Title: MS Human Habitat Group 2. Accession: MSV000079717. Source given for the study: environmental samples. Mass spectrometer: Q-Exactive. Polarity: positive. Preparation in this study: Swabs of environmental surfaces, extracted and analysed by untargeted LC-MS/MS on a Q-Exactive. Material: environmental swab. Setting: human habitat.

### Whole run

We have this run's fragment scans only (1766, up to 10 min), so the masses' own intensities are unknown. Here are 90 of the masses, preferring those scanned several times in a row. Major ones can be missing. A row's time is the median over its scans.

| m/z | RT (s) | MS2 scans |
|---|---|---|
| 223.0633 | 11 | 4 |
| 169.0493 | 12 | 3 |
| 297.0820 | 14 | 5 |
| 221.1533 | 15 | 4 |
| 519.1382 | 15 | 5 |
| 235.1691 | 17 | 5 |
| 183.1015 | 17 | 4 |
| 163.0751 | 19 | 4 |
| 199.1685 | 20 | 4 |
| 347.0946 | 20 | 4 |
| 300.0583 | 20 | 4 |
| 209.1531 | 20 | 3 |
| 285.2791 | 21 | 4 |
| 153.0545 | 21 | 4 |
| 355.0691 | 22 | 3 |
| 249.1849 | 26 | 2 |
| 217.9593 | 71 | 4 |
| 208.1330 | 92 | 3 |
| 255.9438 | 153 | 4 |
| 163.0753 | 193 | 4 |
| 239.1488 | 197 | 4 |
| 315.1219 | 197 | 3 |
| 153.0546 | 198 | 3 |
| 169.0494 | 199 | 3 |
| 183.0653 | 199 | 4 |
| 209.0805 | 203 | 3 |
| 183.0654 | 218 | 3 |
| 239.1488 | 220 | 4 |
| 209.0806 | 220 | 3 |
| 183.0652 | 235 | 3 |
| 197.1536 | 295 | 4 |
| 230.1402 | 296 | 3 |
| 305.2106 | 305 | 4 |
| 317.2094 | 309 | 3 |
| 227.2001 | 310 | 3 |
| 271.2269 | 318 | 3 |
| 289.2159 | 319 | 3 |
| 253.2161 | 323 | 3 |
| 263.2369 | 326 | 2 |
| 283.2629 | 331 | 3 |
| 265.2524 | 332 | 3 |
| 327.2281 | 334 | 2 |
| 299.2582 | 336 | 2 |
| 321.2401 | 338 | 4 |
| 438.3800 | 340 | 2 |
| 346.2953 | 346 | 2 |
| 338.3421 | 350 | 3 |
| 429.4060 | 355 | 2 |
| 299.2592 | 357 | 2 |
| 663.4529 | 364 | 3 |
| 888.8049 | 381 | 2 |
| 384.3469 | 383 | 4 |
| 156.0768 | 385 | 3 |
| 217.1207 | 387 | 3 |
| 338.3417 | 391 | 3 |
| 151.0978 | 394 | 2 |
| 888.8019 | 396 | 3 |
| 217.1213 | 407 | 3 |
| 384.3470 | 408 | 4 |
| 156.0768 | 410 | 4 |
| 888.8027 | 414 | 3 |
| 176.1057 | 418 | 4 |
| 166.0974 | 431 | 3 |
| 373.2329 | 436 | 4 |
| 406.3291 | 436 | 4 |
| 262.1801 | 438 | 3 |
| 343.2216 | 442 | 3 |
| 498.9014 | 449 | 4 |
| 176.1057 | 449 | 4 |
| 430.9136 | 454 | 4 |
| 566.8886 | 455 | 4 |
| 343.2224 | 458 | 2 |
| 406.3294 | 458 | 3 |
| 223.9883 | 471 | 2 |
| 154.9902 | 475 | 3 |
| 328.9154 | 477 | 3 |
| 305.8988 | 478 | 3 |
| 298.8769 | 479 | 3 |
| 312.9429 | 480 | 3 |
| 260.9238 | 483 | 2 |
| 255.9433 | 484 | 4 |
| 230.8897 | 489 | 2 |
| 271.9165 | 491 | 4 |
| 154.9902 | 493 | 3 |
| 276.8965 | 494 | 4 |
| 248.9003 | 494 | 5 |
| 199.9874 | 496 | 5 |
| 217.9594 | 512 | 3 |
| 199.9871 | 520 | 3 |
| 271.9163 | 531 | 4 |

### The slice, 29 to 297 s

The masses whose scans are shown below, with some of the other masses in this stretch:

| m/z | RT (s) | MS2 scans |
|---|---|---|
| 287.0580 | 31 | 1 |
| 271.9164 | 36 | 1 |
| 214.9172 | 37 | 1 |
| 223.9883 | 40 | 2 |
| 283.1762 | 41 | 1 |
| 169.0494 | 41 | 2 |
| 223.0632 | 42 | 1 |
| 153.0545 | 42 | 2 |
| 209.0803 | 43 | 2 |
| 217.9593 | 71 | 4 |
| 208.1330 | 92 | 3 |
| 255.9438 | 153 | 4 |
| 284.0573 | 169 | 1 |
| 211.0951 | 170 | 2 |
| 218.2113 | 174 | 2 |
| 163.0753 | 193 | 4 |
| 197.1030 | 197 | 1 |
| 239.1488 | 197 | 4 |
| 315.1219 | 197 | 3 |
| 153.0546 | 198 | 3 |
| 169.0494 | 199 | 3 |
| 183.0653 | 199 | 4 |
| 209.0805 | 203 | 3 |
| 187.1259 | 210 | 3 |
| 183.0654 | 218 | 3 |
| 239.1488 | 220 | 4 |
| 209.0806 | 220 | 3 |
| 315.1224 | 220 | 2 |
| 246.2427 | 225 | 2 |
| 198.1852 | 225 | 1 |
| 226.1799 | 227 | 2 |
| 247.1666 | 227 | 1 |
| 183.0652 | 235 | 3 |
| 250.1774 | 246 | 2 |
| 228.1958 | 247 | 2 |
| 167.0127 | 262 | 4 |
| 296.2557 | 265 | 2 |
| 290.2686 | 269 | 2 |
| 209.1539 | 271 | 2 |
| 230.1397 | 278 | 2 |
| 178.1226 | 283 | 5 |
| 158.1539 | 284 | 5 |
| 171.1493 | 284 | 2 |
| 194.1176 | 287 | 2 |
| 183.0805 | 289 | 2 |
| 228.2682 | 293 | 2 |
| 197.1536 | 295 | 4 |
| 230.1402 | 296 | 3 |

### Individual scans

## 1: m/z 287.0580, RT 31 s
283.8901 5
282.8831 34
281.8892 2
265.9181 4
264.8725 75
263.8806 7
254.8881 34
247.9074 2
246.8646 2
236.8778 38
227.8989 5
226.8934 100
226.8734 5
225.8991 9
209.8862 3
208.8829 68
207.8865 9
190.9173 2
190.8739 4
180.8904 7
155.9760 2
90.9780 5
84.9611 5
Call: Likely inorganic or metal-containing ion. Estimated probability 0.65.

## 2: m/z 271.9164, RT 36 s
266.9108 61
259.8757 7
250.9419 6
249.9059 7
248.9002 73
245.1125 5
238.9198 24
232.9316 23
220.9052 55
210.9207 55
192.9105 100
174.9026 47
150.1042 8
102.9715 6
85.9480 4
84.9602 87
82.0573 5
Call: Likely inorganic or metal-containing ion. Estimated probability 0.80.

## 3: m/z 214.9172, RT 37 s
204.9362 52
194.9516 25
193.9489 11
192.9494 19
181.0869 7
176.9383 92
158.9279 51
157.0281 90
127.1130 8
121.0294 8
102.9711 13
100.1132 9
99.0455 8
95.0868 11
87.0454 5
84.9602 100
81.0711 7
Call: Likely inorganic or metal-containing ion. Estimated probability 0.80.

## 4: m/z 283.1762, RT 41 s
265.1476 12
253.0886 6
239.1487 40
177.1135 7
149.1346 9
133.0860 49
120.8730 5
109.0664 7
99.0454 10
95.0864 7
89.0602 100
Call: Likely Hexaethylene glycol, OCCOCCOCCOCCOCCOCCO (C12H26O7, [M+H]+). Estimated probability 0.81.
Structure candidates for C12H26O7 [M+H]+, most likely first: Hexaethylene glycol, OCCOCCOCCOCCOCCOCCO, p=81%; not listed, p=19%
Assigned peaks: 89.0602 = C4H9O2+ (*CCOCCO); 95.0864 = C7H11+; 99.0454 = C5H7O2+; 133.0860 = C6H13O3+ (*CCOCCOCCO); 177.1135 = C8H17O4+ (*CCOCCOCCOCCO)

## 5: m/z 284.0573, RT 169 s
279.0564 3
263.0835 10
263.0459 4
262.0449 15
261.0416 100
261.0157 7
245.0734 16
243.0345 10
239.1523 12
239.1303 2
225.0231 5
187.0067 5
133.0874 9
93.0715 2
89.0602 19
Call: Small ions: 133.0874 C6H13O3+, 89.0602 C4H9O2+. Formula: undetermined. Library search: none.

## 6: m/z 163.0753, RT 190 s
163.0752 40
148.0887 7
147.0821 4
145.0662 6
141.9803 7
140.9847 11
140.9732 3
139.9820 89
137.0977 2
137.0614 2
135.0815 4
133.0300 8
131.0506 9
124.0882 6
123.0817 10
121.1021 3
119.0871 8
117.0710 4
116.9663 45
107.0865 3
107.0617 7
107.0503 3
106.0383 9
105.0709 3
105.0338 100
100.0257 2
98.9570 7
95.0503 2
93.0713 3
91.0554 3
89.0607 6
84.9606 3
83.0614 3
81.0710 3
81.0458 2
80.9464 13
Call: The ion is C10H11O2+. May be an in-source fragment. Some main peaks are unassigned, so the spectrum may be mixed.

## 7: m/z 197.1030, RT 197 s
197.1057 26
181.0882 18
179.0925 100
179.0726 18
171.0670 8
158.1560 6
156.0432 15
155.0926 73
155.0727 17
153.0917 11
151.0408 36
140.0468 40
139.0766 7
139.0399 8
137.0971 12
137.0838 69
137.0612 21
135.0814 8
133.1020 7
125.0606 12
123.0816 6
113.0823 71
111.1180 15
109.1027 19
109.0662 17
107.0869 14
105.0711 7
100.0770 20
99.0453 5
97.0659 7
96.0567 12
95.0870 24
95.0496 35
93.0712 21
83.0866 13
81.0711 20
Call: Tentative composition C8H13N4O2+. Another ion of the same compound would help confirm this.

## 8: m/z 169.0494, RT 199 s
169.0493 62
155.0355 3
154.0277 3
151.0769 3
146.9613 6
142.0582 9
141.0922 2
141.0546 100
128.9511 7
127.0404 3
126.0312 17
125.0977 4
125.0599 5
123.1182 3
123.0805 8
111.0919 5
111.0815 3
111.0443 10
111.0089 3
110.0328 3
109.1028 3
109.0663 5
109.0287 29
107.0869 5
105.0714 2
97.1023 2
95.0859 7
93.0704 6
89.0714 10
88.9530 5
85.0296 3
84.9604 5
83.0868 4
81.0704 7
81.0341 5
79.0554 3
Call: C8H9O4+; most likely C8H8O4 as [M+H]+. No structure assigned. Estimated probability 0.87.
Structure candidates for C8H8O4 [M+H]+, most likely first: (4-methoxy-6-oxocyclohexa-1,3-dien-1-yl) formate, COC1=CC=C(OC=O)C(=O)C1, p=4%; 2,6-Dimethoxyquinone, COC1=CC(=O)C=C(OC)C1=O, p=4%; (4-hydroxy-3-methoxyphenyl) formate, COc1cc(OC=O)ccc1O, p=4%; not listed, p=88%
Assigned peaks: 81.0341 = C5H5O+ (C3H4O3 lost); 81.0704 = C6H9+ (C2O4 lost); 109.0287 = C6H5O2+ (C2H4O2 lost); 111.0443 = C6H7O2+ (C2H2O2 lost); 125.0599 = C7H9O2+ (CO2 lost); 126.0312 = C6H6O3+•; 141.0546 = C7H9O3+ (CO lost); 169.0493 = C8H9O4+ precursor

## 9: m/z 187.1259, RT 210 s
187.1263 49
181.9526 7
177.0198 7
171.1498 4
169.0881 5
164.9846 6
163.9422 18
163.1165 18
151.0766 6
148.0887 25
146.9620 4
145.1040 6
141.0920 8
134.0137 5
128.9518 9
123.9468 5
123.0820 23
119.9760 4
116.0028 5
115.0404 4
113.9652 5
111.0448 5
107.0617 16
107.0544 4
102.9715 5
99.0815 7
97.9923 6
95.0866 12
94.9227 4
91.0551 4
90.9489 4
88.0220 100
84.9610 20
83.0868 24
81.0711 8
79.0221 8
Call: Tentative composition C9H19N2S+. This spectrum alone may not be enough to confirm it. Estimated probability 0.80.
Structure candidates for C9H18N2S [M+H]+, most likely first: 3-cyclohexyl-1,1-dimethylthiourea, CN(C)C(=S)NC1CCCCC1, p=41%; not listed, p=59%
Assigned peaks: 81.0711 = C6H9+ (C3H10N2S lost); 83.0868 = C6H11+ (C3H8N2S lost); 88.0220 = C3H6NS+ (C6H13N lost); 95.0866 = C7H11+ (C2H8N2S lost); 187.1263 = C9H19N2S+ precursor

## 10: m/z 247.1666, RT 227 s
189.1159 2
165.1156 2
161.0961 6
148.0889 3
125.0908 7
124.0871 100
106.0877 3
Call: The ion is C12H19N6+. Estimated probability 0.97.
Assigned peaks: 124.0871 = C6H10N3+ (C6H9N3 lost)

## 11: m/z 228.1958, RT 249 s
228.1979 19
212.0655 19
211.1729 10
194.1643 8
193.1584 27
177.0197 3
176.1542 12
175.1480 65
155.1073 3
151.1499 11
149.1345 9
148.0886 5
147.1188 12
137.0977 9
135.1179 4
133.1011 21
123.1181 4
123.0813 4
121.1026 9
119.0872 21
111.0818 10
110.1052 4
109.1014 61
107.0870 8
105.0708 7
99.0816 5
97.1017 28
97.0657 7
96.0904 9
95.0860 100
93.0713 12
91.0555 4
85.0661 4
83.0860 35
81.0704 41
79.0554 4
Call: The ion is C13H26NO2+. This scan alone may not settle the call. Estimated probability 0.96.
Assigned peaks: 79.0554 = C6H7+; 81.0704 = C6H9+ (C7H17NO2 lost); 83.0860 = C6H11+ (C7H15NO2 lost); 85.0661 = C5H9O+ (C8H17NO lost); 91.0555 = C7H7+; 93.0713 = C7H9+; 95.0860 = C7H11+ (C6H15NO2 lost); 97.0657 = C6H9O+ (C7H17NO lost); 97.1017 = C7H13+ (C6H13NO2 lost); 99.0816 = C6H11O+ (C7H15NO lost); 105.0708 = C8H9+; 107.0870 = C8H11+; 109.1014 = C8H13+ (C5H13NO2 lost); 111.0818 = C7H11O+ (C6H15NO lost); 121.1026 = C9H13+; 123.0813 = C8H11O+; 123.1181 = C9H15+ (C4H11NO2 lost); 133.1011 = C10H13+; 228.1979 = C13H26NO2+ precursor

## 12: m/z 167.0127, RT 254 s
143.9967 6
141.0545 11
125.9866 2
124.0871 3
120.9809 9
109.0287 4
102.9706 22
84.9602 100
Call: Likely calcium adduct ion: CaC5H7N2O2+. Estimated probability 0.89.

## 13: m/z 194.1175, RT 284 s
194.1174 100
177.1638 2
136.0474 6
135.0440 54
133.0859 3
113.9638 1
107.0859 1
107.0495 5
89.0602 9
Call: The ion is C11H16NO2+. Estimated probability 0.99.
Assigned peaks: 107.0495 = C7H7O+ (C4H9NO lost); 135.0440 = C8H7O2+ (C3H9N lost); 194.1174 = C11H16NO2+ precursor

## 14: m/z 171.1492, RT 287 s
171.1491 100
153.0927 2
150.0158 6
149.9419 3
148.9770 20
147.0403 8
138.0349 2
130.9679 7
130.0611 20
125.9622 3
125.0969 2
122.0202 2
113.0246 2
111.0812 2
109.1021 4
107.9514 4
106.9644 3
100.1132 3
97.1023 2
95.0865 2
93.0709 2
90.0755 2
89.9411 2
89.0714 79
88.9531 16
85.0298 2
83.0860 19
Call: C9H19N2O+; most likely C9H18N2O as [M+H]+. No structure assigned. Estimated probability 0.91.
Structure candidates for C9H18N2O [M+H]+, most likely first: 1-Cyclohexyl-3-ethylurea, CCNC(=O)NC1CCCCC1, p=13%; not listed, p=87%
Assigned peaks: 83.0860 = C6H11+ (C3H8N2O lost); 89.0714 = C3H9N2O+ (C6H10 lost); 109.1021 = C8H13+ (CH6N2O lost); 171.1491 = C9H19N2O+ precursor

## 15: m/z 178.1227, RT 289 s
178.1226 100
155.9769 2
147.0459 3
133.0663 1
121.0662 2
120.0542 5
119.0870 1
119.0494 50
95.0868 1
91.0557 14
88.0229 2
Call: The ion is C11H16NO+. Estimated probability 1.00.
Assigned peaks: 119.0494 = C8H7O+ (C3H9N lost); 121.0662 = C8H9O+ (C3H7N lost); 178.1226 = C11H16NO+ precursor

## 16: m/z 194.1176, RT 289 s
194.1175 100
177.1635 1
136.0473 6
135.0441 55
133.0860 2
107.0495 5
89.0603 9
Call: The ion is C11H16NO2+. Estimated probability 0.99.
Assigned peaks: 107.0495 = C7H7O+ (C4H9NO lost); 135.0441 = C8H7O2+ (C3H9N lost); 194.1175 = C11H16NO2+ precursor

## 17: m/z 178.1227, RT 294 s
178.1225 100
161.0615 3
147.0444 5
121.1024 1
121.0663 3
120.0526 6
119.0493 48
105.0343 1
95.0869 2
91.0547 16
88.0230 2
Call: The ion is C11H16NO+. Estimated probability 1.00.
Assigned peaks: 91.0547 = C7H7+ (C4H9NO lost); 95.0869 = C7H11+ (C4H5NO lost); 119.0493 = C8H7O+ (C3H9N lost); 121.0663 = C8H9O+ (C3H7N lost); 178.1225 = C11H16NO+ precursor

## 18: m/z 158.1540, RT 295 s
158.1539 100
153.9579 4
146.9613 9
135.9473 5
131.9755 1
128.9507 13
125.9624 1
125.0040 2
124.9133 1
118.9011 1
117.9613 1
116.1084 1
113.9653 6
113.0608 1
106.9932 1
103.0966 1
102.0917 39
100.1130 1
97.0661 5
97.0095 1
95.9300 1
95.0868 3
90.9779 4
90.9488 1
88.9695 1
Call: C9H20NO+; most likely C9H19NO as [M+H]+. No structure assigned. Estimated probability 0.95.
Assigned peaks: 95.0868 = C7H11+; 102.0917 = C5H12NO+ (C4H8 lost); 158.1539 = C9H20NO+ precursor

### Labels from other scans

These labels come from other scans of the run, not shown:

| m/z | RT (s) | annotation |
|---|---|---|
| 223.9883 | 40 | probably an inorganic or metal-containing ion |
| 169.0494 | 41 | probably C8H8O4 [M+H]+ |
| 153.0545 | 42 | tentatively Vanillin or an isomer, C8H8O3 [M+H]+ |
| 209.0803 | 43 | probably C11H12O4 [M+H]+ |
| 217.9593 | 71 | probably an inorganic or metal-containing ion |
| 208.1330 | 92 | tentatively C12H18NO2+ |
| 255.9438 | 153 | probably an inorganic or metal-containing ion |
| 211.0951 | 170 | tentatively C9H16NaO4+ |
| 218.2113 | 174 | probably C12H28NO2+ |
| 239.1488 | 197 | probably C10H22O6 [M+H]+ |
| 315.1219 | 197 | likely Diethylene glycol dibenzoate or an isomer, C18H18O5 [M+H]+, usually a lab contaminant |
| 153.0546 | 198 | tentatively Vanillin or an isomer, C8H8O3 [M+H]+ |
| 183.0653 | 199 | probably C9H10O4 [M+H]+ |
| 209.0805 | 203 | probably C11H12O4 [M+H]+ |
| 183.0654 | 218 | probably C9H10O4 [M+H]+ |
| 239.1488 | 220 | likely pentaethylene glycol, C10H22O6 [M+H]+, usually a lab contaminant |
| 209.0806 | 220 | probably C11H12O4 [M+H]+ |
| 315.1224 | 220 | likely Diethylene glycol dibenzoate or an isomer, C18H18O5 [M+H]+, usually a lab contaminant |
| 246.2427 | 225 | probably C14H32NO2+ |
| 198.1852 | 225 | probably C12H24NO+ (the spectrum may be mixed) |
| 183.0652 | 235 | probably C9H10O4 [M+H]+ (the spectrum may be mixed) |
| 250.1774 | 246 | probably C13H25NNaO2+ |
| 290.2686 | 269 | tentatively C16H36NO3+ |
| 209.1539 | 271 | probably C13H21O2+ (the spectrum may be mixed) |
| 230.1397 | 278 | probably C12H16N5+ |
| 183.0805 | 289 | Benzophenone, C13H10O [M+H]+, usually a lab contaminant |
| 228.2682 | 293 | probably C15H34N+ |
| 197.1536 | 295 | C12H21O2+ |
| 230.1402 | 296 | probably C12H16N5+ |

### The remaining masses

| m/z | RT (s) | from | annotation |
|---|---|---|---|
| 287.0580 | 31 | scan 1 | probably an inorganic or metal-containing ion |
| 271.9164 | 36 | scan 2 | probably an inorganic or metal-containing ion |
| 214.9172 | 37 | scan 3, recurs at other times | probably an inorganic or metal-containing ion (perhaps background, or a peak's tail) |
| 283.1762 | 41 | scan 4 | likely Hexaethylene glycol, C12H26O7 [M+H]+, usually a lab contaminant |
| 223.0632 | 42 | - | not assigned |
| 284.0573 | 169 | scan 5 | not assigned |
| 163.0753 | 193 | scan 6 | probably C10H11O2+ (the spectrum may be mixed) |
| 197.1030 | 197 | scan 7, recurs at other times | tentatively C8H13N4O2+ (perhaps background, or a peak's tail) |
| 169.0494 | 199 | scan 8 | probably C8H8O4 [M+H]+ |
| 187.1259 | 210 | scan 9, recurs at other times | tentatively C9H19N2S+ (perhaps background, or a peak's tail) |
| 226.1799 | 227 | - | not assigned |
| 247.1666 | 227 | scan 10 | C12H19N6+ |
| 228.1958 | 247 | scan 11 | probably C13H26NO2+ |
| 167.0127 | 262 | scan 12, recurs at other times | probably a calcium adduct ion (perhaps background, or a peak's tail) |
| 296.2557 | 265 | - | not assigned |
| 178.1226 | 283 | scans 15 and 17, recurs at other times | C11H16NO+ (perhaps background, or a peak's tail) |
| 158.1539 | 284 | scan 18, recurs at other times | probably C9H19NO [M+H]+ (perhaps background, or a peak's tail) |
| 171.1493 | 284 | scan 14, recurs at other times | probably C9H18N2O [M+H]+ (perhaps background, or a peak's tail) |
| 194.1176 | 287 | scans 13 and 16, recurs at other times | C11H16NO2+ (perhaps background, or a peak's tail) |